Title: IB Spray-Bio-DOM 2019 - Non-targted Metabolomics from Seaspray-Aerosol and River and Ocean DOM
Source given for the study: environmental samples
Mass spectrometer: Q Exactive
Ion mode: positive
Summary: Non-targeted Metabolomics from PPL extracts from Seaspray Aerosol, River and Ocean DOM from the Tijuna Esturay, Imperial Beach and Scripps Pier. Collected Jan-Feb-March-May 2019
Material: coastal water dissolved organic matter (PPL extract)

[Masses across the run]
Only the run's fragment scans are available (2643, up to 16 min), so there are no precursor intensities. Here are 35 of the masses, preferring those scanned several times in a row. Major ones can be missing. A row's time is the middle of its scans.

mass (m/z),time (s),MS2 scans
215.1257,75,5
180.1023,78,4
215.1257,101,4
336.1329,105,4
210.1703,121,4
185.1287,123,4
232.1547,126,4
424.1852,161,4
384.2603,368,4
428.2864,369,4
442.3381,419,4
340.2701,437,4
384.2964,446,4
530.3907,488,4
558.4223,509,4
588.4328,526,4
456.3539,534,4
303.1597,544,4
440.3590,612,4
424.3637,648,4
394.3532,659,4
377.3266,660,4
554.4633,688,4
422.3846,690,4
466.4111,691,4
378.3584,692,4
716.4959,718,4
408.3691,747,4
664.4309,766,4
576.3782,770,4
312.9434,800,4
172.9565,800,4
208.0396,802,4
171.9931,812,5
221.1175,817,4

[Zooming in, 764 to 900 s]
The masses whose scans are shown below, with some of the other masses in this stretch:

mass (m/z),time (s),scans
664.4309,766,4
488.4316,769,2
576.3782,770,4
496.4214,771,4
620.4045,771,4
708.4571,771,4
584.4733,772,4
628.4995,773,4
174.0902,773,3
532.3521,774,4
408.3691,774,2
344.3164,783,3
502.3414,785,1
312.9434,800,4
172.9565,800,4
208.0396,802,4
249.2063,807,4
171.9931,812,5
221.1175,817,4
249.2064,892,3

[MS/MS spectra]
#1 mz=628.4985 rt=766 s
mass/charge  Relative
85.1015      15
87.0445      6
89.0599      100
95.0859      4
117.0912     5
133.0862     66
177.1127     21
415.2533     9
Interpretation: Composition C32H70NO10+; not identified further. Class: Organooxygen compounds.
Assigned peaks:
85.1015 C6H13+
87.0445 C4H7O2+
89.0599 C4H9O2+
95.0859 C7H11+
117.0912 C6H13O2+
177.1127 C8H17O4+
415.2533 C18H39O10+

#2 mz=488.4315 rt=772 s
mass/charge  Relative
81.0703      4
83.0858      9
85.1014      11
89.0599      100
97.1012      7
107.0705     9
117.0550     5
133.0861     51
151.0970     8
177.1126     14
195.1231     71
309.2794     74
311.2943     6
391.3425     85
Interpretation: Ion formula probably C28H58NO5+.
Assigned peaks:
81.0703 C6H9+
83.0858 C6H11+
85.1014 C6H13+
97.1012 C7H13+
107.0705 C4H11O3+
117.0550 C5H9O3+
151.0970 C6H15O4+
195.1231 C8H19O5+
311.2943 C20H39O2+ (C8H19NO3 lost)
391.3425 C22H47O5+ (C6H11N lost)

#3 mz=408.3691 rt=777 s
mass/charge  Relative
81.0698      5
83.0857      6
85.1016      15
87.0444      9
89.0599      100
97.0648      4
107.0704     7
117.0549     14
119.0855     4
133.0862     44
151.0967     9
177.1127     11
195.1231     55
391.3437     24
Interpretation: Tentatively 2-[2-[2-(2-tetradecoxyethoxy)ethoxy]ethoxy]ethanol, CCCCCCCCCCCCCCOCCOCCOCCOCCO or a related isomer (C22H46O5, [M+NH4]+). Class: Organooxygen compounds.
Ranked candidates for C22H46O5 [M+NH4]+:
2-[2-[2-(2-tetradecoxyethoxy)ethoxy]ethoxy]ethanol, CCCCCCCCCCCCCCOCCOCCOCCOCCO (0.39)
not listed (0.61)
Assigned peaks:
81.0698 C6H9+
83.0857 C6H11+
85.1016 C6H13+
87.0444 C4H7O2+
97.0648 C6H9O+
107.0704 C4H11O3+
117.0549 C5H9O3+
119.0855 C9H11+
151.0967 C6H15O4+
195.1231 C8H19O5+
391.3437 C22H47O5+ (NH3 lost)

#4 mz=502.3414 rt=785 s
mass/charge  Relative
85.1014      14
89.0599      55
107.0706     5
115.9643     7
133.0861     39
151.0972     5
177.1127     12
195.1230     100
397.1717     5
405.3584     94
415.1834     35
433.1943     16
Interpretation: Tentatively CCCCCCCCCCCCCCCOCCOCCOCCOCCOS(=O)(=O)O or a related isomer (C23H48O8S, [M+NH4]+). Class: Organic sulfuric acids and derivatives.
Assigned peaks:
85.1014 C6H13+
89.0599 C4H9O2+
107.0706 C4H11O3+
151.0972 C6H15O4+
177.1127 C8H17O4+
195.1230 C8H19O5+
405.3584 C23H49O5+ (H3NO3S lost)

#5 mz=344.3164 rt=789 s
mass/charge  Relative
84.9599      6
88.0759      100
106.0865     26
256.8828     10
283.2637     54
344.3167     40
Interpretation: C20H42NO3+; most likely C20H41NO3 as [M+H]+. No structure assigned. Class: Fatty Acyls.
Ranked candidates for C20H41NO3 [M+H]+:
N,N-bis(2-hydroxyethyl)hexadecanamide, CCCCCCCCCCCCCCCC(=O)N(CCO)CCO (0.56)
2-(2-hydroxyethylamino)ethyl hexadecanoate, CCCCCCCCCCCCCCCC(=O)OCCNCCO (in silico) (0.04)
not listed (0.40)
Assigned peaks:
88.0759 C4H10NO+
106.0865 C4H12NO2+
283.2637 C18H35O2+ (C2H7NO lost)
344.3167 precursor

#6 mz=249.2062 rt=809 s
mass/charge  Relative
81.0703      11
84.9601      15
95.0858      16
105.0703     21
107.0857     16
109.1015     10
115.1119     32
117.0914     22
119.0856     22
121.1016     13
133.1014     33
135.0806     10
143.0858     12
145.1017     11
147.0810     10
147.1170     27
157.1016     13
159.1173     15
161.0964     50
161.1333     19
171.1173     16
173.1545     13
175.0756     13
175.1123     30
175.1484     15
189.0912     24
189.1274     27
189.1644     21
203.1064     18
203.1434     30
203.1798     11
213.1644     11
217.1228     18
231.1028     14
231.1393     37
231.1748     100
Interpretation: Ion formula probably C13H29O4+. This spectrum alone may not be enough to confirm it. Much of the strong signal is not assigned to this ion.

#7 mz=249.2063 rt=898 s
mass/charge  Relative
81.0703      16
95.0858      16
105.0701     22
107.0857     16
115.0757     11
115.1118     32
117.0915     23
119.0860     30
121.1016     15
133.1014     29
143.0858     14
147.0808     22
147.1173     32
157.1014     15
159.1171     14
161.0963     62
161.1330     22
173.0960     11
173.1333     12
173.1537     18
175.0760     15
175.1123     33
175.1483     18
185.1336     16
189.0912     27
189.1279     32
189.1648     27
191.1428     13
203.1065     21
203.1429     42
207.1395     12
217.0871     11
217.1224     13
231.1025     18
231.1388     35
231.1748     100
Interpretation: Ion formula probably C13H29O4+. This spectrum alone may not be enough to confirm it. Much of the strong signal is not assigned to this ion.

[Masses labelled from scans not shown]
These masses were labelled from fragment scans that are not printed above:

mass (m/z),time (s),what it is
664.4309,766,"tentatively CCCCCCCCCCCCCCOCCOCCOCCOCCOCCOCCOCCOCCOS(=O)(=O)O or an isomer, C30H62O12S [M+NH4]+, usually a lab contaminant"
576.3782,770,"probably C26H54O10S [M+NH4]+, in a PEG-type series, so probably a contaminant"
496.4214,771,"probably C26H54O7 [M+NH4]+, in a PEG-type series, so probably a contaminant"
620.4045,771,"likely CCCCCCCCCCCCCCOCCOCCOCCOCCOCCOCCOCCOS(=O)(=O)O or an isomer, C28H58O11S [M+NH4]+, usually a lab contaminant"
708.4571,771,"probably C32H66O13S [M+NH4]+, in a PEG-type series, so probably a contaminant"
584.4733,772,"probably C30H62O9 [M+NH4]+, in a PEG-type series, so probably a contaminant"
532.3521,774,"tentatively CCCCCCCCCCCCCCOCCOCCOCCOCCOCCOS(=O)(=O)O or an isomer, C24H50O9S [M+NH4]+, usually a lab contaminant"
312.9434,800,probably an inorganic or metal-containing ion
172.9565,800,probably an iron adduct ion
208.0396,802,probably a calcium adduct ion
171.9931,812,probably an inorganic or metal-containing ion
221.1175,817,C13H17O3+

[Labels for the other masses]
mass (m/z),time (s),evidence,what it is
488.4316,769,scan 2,tentatively C28H58NO5+
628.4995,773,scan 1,"C32H70NO10+, in a PEG-type series, so probably a contaminant"
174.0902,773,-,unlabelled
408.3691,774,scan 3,"tentatively 2-[2-[2-(2-tetradecoxyethoxy)ethoxy]ethoxy]ethanol or an isomer, C22H46O5 [M+NH4]+, usually a lab contaminant"
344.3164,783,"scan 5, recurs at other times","probably C20H41NO3 [M+H]+ (perhaps background, or a peak's tail)"
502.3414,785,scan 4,"tentatively CCCCCCCCCCCCCCCOCCOCCOCCOCCOS(=O)(=O)O or an isomer, C23H48O8S [M+NH4]+, usually a lab contaminant"
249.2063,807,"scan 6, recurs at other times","tentatively C13H29O4+ (the spectrum may be mixed) (perhaps background, or a peak's tail)"
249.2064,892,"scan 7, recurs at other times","tentatively C13H29O4+ (the spectrum may be mixed) (perhaps background, or a peak's tail)"